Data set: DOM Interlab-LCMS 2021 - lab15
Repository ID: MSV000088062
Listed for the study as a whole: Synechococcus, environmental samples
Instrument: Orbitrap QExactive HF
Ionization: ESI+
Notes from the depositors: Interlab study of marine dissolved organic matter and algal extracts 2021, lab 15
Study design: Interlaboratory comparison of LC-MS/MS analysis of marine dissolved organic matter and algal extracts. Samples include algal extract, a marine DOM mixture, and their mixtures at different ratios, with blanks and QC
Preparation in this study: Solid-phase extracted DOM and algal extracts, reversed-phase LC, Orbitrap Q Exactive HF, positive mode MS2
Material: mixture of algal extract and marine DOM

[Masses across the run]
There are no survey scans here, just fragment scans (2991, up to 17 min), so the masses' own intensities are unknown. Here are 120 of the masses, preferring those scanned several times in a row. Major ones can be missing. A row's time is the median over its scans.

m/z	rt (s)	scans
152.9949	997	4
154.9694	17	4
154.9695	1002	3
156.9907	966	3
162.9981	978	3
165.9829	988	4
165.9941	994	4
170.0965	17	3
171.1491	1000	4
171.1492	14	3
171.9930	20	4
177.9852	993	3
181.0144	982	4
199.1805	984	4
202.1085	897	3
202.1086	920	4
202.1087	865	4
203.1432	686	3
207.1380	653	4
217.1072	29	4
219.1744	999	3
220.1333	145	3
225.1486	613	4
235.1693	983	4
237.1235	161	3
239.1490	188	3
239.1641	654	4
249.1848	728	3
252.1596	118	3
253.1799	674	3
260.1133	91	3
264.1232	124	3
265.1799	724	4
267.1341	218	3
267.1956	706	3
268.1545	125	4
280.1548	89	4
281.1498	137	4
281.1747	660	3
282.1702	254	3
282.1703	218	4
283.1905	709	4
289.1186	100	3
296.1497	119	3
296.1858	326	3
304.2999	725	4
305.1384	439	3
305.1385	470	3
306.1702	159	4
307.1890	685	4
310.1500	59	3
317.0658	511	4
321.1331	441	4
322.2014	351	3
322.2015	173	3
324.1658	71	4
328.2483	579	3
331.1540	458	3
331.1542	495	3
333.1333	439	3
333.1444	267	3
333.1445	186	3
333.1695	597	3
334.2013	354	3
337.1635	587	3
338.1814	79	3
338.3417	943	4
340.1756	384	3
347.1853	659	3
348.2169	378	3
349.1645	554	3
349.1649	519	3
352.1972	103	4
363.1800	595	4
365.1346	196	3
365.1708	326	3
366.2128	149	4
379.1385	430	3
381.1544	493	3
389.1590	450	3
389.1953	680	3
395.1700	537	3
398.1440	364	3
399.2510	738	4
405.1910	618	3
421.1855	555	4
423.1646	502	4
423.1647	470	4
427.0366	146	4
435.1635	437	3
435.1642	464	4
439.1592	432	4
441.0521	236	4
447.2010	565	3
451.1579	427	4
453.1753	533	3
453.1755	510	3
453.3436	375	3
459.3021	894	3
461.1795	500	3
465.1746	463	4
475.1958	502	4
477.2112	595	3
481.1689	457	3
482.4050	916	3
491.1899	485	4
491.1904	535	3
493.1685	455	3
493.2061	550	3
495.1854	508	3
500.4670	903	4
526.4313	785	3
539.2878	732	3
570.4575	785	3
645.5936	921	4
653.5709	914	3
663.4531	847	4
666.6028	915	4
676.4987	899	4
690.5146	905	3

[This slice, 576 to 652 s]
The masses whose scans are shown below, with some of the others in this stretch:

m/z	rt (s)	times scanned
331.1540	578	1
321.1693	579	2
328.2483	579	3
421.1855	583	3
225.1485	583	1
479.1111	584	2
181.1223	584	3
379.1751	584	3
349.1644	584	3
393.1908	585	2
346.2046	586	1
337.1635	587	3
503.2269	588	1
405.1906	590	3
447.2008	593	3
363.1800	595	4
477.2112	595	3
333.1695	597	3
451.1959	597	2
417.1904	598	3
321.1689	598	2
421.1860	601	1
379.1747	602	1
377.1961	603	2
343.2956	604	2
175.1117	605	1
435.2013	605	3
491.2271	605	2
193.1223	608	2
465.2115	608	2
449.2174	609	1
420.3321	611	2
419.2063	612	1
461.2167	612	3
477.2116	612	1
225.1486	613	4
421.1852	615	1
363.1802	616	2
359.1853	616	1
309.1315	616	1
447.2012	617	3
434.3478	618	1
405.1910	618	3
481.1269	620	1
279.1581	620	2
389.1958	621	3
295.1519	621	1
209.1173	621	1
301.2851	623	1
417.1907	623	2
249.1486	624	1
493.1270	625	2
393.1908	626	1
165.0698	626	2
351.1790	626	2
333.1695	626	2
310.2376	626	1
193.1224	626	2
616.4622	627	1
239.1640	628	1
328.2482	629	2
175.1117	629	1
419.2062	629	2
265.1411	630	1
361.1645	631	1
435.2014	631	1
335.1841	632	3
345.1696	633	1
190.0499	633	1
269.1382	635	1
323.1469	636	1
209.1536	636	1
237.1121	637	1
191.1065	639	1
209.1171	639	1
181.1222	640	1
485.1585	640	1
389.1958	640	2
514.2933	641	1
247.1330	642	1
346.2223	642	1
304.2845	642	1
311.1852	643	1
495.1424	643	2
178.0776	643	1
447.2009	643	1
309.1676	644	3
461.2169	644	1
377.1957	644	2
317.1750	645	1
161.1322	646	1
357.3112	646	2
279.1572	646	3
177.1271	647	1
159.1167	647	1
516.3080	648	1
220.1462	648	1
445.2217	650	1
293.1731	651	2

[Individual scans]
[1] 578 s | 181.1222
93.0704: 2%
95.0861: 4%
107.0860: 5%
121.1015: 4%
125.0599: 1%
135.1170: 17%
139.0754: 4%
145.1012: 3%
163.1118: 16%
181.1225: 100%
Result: Putatively Dihydroactinidiolide (C11H16O2, [M+H]+): CC1(C)CCCC2(C)OC(=O)C=C12.
Assigned peaks: 93.0704 C7H9+; 95.0861 C7H11+; 107.0860 C8H11+; 121.1015 C9H13+; 125.0599 C7H9O2+; 135.1170 C10H15+; 139.0754 C8H11O2+; 145.1012 C11H13+; 163.1118 C11H15O+; 181.1225 precursor

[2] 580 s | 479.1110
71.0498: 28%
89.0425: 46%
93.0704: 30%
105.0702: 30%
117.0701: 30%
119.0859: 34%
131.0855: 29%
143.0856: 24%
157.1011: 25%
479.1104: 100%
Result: Low-mass fragments fit 157.1011 C12H13+, 143.0856 C11H11+, 131.0855 C10H11+, 119.0859 C9H11+, 117.0701 C9H9+, 105.0702 C8H9+, 93.0704 C7H9+, 71.0498 C4H7O+. Tentative formulas, best first: C21H23N2O9S+ 0.11. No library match.

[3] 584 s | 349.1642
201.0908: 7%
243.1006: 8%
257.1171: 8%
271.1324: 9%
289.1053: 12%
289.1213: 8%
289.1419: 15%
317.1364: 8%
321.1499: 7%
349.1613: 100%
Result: No confident formula. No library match.

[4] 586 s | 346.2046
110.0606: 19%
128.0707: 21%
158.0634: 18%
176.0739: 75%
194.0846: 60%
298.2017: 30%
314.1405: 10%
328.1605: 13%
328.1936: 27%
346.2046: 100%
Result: Losses from the precursor: CH4S to 298.2017. Tentative formulas, best first: C17H32NO4S+ 0.89. If right, neutral C17H31NO4S, [M+H]+. Under C17H32NO4S+: assigned ions: 298.2017 C16H28NO4+, 194.0846 C7H16NO3S+, 176.0739 C7H14NO2S+, 158.0634 C7H12NOS+, 128.0707 C6H10NO2+, 110.0606 C6H8NO+. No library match.

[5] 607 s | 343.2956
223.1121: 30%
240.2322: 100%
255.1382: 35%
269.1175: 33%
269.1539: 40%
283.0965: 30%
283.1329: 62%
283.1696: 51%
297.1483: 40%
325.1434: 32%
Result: Best ion formula, uncertain: C19H39N2O3+.

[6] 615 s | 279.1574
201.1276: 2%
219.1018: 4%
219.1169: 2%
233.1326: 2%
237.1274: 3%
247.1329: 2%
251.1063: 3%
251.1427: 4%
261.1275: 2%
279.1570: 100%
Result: Losses from the precursor: CH4O to 247.1329. No confident formula. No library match.

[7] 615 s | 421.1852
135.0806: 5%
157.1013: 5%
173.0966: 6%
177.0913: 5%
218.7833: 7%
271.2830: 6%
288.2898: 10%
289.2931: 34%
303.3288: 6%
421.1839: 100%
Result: Low-mass fragments fit 157.1013 C12H13+, 135.0806 C9H11O+. No confident formula. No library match.

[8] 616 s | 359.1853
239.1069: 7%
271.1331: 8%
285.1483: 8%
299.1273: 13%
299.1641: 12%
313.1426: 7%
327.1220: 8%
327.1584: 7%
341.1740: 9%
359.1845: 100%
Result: The ion is C21H27O5+.
Assigned peaks: 239.1069 C16H15O2+; 271.1331 C17H19O3+; 299.1641 C19H23O3+; 359.1845 precursor

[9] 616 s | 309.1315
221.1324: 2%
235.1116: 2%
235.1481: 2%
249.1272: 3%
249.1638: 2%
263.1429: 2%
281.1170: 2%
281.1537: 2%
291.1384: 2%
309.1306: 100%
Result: Likely calcium adduct ion: CaC14H25N2OS+.

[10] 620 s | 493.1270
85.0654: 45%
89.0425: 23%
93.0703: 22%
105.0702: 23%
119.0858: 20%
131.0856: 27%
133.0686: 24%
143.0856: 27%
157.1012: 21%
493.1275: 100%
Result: Low-mass fragments fit 157.1012 C12H13+, 143.0856 C11H11+, 131.0856 C10H11+, 119.0858 C9H11+, 105.0702 C8H9+, 93.0703 C7H9+, 85.0654 C5H9O+. Tentative formulas, best first: C22H25N2O9S+ 0.13. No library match.

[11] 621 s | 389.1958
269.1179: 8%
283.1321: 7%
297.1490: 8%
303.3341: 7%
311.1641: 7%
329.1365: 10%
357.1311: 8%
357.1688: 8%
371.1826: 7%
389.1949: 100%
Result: Likely formula C22H28O6 ([M+H]+, ion C22H29O6+).
Assigned peaks: 269.1179 C17H17O3+; 297.1490 C19H21O3+; 311.1641 C20H23O3+; 389.1949 precursor

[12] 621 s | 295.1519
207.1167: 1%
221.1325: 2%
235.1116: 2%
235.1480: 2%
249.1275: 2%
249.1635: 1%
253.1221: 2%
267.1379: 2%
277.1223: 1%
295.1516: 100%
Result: Likely calcium adduct ion: CaC14H27N2S+.

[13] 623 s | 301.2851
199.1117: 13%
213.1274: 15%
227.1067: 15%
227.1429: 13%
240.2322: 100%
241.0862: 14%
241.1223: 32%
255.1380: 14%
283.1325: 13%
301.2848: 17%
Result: Best ion formula, uncertain: C17H37N2O2+.

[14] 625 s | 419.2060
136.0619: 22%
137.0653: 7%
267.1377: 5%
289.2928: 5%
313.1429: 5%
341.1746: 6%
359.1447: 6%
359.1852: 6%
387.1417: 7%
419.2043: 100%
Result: Losses from the precursor: C2H4O2 to 359.1852. No confident formula. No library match.

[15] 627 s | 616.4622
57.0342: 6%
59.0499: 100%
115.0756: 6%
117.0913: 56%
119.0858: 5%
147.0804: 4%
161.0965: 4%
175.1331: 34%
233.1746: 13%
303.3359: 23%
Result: Likely PPG (10), CC(O)COC(C)COC(C)COC(C)COC(C)COC(C)COC(C)COC(C)COC(C)COC(C)CO (C30H62O11, [M+NH4]+).
Assigned peaks: 57.0342 C3H5O+; 59.0499 C3H7O+; 115.0756 C6H11O2+; 117.0913 C6H13O2+; 119.0858 C9H11+; 147.0804 C10H11O+; 161.0965 C11H13O+; 175.1331 C9H19O3+; 233.1746 C12H25O4+
Chance of each structure for C30H62O11 [M+NH4]+: PPG (10), CC(O)COC(C)COC(C)COC(C)COC(C)COC(C)COC(C)COC(C)COC(C)COC(C)CO 79%; CC(O)COC(C)COC(C)COC(C)COC(C)COCC(C)OCC(C)OCC(C)OCC(C)OCC(C)O 6%; something else 15%

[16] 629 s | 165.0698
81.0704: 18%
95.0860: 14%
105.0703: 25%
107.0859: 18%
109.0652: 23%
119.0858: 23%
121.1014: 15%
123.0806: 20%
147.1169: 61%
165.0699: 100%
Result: No confident formula. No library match.

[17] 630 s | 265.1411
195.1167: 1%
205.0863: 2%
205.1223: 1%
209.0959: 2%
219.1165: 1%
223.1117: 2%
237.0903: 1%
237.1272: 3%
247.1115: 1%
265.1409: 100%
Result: Best ion formula, uncertain: C13H22NaO4+. This spectrum alone may not be enough to confirm it.

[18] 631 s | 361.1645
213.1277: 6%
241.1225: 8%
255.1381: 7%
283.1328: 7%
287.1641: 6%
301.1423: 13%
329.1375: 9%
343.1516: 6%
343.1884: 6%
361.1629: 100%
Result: Losses from the precursor: C2H2O3 to 287.1641. No confident formula. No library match.

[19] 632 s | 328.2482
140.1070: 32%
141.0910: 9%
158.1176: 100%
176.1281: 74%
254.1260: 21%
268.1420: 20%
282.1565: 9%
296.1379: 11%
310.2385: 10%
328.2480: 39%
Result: Likely formula C18H33NO4 ([M+H]+, ion C18H34NO4+).
Assigned peaks: 140.1070 C8H14NO+; 141.0910 C8H13O2+; 158.1176 C8H16NO2+; 176.1281 C8H18NO3+; 310.2385 C18H32NO3+; 328.2480 precursor

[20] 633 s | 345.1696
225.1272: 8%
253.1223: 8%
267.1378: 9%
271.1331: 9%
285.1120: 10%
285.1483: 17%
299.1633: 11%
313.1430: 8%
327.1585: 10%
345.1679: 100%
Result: No confident formula. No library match.

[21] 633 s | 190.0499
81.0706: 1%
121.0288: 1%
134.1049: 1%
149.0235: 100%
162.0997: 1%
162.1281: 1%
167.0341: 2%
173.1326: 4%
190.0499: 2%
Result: Best ion formula, uncertain: C10H8NO3+.
Assigned peaks: 149.0235 C8H5O3+; 190.0499 precursor

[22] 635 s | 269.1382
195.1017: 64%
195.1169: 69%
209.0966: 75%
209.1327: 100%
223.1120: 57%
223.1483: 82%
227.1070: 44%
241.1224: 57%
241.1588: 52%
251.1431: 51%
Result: Best ion formula, uncertain: C14H21O5+. This spectrum alone may not be enough to confirm it.

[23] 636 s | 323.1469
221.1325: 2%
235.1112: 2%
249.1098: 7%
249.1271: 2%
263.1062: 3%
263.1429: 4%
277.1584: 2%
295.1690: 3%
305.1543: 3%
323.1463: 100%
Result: Reads as metal adduct ion.

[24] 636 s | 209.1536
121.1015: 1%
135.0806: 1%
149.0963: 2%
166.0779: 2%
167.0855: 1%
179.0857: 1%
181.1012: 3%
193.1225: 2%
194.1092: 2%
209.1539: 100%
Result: Best ion formula, uncertain: C13H21O2+.
Assigned peaks: 121.1015 C9H13+; 135.0806 C9H11O+; 149.0963 C10H13O+; 193.1225 C12H17O2+; 209.1539 precursor

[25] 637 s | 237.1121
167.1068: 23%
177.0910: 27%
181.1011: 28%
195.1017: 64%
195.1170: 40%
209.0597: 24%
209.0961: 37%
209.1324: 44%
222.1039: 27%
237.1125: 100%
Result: The ion is C13H17O4+.

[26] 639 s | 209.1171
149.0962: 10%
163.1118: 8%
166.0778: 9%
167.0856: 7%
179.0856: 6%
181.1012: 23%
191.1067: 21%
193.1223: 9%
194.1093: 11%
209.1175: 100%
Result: The ion is C12H17O3+.
Assigned peaks: 149.0962 C10H13O+; 163.1118 C11H15O+; 191.1067 C12H15O2+; 209.1175 precursor

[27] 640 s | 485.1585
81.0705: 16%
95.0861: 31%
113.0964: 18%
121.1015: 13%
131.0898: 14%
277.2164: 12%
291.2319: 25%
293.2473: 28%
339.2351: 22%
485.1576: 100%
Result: Low-mass fragments fit 121.1015 C9H13+, 113.0964 C7H13O+, 95.0861 C7H11+, 81.0705 C6H9+. No confident formula. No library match.

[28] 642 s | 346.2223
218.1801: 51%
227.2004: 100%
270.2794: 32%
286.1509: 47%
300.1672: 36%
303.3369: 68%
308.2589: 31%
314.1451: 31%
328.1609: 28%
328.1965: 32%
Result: Best ion formula, uncertain: C17H32NO6+. This spectrum alone may not be enough to confirm it.

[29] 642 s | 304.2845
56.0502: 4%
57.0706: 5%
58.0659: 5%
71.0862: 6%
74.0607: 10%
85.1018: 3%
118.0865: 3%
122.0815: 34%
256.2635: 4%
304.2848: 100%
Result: The ion is C17H38NO3+.
Assigned peaks: 56.0502 C3H6N+; 57.0706 C4H9+; 58.0659 C3H8N+; 71.0862 C5H11+; 74.0607 C3H8NO+; 85.1018 C6H13+; 118.0865 C5H12NO2+; 122.0815 C4H12NO3+; 256.2635 C16H34NO+; 304.2848 precursor

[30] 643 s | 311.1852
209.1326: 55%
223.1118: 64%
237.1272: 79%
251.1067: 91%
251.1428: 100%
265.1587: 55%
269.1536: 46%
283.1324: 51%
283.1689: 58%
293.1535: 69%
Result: No confident formula. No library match.

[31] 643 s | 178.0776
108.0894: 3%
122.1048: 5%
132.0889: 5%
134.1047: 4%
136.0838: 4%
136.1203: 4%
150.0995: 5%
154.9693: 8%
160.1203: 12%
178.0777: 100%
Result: No confident formula. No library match.

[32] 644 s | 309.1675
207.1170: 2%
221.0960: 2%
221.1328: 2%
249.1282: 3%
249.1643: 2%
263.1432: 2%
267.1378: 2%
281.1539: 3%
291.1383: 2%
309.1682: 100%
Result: Likely calcium adduct ion: CaC15H29N2S+.

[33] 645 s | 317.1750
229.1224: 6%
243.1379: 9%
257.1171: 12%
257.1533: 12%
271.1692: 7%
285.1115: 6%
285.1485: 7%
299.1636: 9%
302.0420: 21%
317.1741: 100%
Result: The ion is C19H25O4+.
Assigned peaks: 229.1224 C15H17O2+; 243.1379 C16H19O2+; 257.1171 C16H17O3+; 271.1692 C18H23O2+; 285.1485 C18H21O3+; 317.1741 precursor

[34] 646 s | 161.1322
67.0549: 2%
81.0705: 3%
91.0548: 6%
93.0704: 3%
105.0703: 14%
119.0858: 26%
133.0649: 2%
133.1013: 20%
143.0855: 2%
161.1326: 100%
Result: The ion is C12H17+.
Assigned peaks: 67.0549 C5H7+; 81.0705 C6H9+; 91.0548 C7H7+; 93.0704 C7H9+; 105.0703 C8H9+; 119.0858 C9H11+; 133.1013 C10H13+; 161.1326 precursor

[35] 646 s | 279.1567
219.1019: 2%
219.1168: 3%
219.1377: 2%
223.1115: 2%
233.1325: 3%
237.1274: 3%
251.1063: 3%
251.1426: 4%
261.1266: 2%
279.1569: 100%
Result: No confident formula. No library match.

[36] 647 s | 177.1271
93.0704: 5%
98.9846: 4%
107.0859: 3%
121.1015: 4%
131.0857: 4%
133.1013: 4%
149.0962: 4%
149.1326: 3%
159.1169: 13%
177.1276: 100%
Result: The ion is C12H17O+.
Assigned peaks: 93.0704 C7H9+; 107.0859 C8H11+; 121.1015 C9H13+; 131.0857 C10H11+; 133.1013 C10H13+; 149.0962 C10H13O+; 149.1326 C11H17+; 159.1169 C12H15+; 177.1276 precursor

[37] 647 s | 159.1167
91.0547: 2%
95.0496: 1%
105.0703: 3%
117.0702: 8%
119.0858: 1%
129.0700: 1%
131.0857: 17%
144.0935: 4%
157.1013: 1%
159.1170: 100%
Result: The ion is C12H15+.
Assigned peaks: 91.0547 C7H7+; 105.0703 C8H9+; 117.0702 C9H9+; 119.0858 C9H11+; 129.0700 C10H9+; 131.0857 C10H11+; 144.0935 C11H12+•; 159.1170 precursor

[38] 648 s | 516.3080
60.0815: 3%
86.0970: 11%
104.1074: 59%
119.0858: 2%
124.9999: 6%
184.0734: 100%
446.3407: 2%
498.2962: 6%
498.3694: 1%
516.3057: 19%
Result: LPC 18:4, C26H46NO7P, [M+H]+; lysophosphatidylcholine by its class-specific fragments.
Assigned peaks: 86.0970 C5H12N+; 104.1074 C5H14NO+; 124.9999 C2H6O4P+; 184.0734 C5H15NO4P+; 516.3057 precursor

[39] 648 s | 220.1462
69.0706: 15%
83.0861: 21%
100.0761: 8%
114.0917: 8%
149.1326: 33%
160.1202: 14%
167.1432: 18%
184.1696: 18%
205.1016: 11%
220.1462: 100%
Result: Best ion formula, uncertain: C11H23ClNO+.
Assigned peaks: 69.0706 C5H9+; 83.0861 C6H11+; 100.0761 C5H10NO+; 114.0917 C6H12NO+; 184.1696 C11H22NO+; 220.1462 precursor

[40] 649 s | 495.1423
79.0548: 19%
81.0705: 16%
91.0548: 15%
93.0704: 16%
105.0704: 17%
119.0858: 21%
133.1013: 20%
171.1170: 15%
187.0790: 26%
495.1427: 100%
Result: Low-mass fragments fit 171.1170 C13H15+, 133.1013 C10H13+, 119.0858 C9H11+, 105.0704 C8H9+, 93.0704 C7H9+, 91.0548 C7H7+, 81.0705 C6H9+, 79.0548 C6H7+. Possible markers: 91.0548 (benzyl or tropylium). Tentative formulas, best first: C22H27N2O9S+ 0.17. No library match.

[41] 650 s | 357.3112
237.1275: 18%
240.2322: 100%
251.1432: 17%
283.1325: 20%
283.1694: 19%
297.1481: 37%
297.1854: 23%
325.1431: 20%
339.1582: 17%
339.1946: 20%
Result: Likely formula C20H40N2O3 ([M+H]+, ion C20H41N2O3+).

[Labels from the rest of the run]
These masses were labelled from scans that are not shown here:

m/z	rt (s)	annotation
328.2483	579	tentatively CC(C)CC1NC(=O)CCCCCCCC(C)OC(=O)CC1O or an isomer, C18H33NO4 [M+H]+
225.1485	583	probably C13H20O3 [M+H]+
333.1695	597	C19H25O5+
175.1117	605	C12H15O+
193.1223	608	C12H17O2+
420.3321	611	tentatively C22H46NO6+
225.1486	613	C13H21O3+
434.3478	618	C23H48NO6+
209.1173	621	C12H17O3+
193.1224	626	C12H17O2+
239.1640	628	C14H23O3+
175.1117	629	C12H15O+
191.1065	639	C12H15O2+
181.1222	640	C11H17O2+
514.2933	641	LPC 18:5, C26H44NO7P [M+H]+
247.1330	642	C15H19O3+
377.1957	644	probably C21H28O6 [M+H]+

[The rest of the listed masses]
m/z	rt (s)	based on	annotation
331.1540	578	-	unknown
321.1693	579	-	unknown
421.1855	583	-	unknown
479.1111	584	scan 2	unknown
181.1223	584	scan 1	putatively Dihydroactinidiolide, C11H16O2 [M+H]+
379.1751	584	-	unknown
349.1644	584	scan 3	unknown
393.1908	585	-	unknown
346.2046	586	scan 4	unknown
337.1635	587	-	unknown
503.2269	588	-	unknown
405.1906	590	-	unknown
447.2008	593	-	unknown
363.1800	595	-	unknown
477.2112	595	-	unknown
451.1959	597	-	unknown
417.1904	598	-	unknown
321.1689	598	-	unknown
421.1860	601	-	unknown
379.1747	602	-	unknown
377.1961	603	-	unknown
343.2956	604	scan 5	tentatively C19H39N2O3+
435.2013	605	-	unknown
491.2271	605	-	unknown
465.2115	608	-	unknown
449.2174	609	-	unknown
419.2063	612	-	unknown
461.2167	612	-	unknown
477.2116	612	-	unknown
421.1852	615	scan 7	unknown
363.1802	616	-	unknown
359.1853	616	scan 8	C21H27O5+
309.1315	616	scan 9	probably a calcium adduct ion
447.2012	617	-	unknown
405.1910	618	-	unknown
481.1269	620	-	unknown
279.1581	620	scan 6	unknown
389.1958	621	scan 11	probably C22H28O6 [M+H]+
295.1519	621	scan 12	probably a calcium adduct ion
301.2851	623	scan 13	tentatively C17H37N2O2+
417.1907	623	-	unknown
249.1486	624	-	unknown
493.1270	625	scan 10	unknown
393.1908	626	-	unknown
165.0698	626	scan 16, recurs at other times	unknown (perhaps background, or a peak's tail)
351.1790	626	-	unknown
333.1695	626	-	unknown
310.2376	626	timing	probably [M+H-H2O]+ of the molecule that gives 328.2482 (C18H33NO4)
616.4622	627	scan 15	likely PPG (10), C30H62O11 [M+NH4]+, usually a lab contaminant
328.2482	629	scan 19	probably C18H33NO4 [M+H]+
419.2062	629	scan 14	unknown
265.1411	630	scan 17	tentatively C13H22NaO4+
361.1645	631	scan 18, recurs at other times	unknown (perhaps background, or a peak's tail)
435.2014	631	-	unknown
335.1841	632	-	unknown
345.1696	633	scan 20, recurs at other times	unknown (perhaps background, or a peak's tail)
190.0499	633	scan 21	tentatively C10H8NO3+
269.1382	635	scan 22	tentatively C14H21O5+
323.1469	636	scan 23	probably a metal adduct ion
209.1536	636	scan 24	tentatively C13H21O2+
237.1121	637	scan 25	probably C13H17O4+
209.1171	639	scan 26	C12H17O3+
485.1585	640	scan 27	unknown
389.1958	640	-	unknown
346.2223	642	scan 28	tentatively C17H32NO6+
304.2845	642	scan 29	C17H38NO3+
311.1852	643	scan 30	unknown
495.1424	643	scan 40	unknown
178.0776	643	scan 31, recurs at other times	unknown (perhaps background, or a peak's tail)
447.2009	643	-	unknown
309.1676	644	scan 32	probably a calcium adduct ion
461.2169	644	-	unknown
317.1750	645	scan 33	C19H25O4+
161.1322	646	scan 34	C12H17+
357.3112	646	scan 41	probably C20H40N2O3 [M+H]+
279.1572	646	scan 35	unknown
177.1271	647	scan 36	C12H17O+
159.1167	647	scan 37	C12H15+
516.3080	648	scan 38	LPC 18:4, C26H46NO7P [M+H]+
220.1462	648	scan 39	tentatively C11H23ClNO+
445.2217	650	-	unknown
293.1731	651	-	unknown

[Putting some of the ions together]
- At 629 s, 2 masses probably come from one molecule, C18H33NO4: 328.2482 [M+H]+ and 310.2376 [M+H-H2O]+.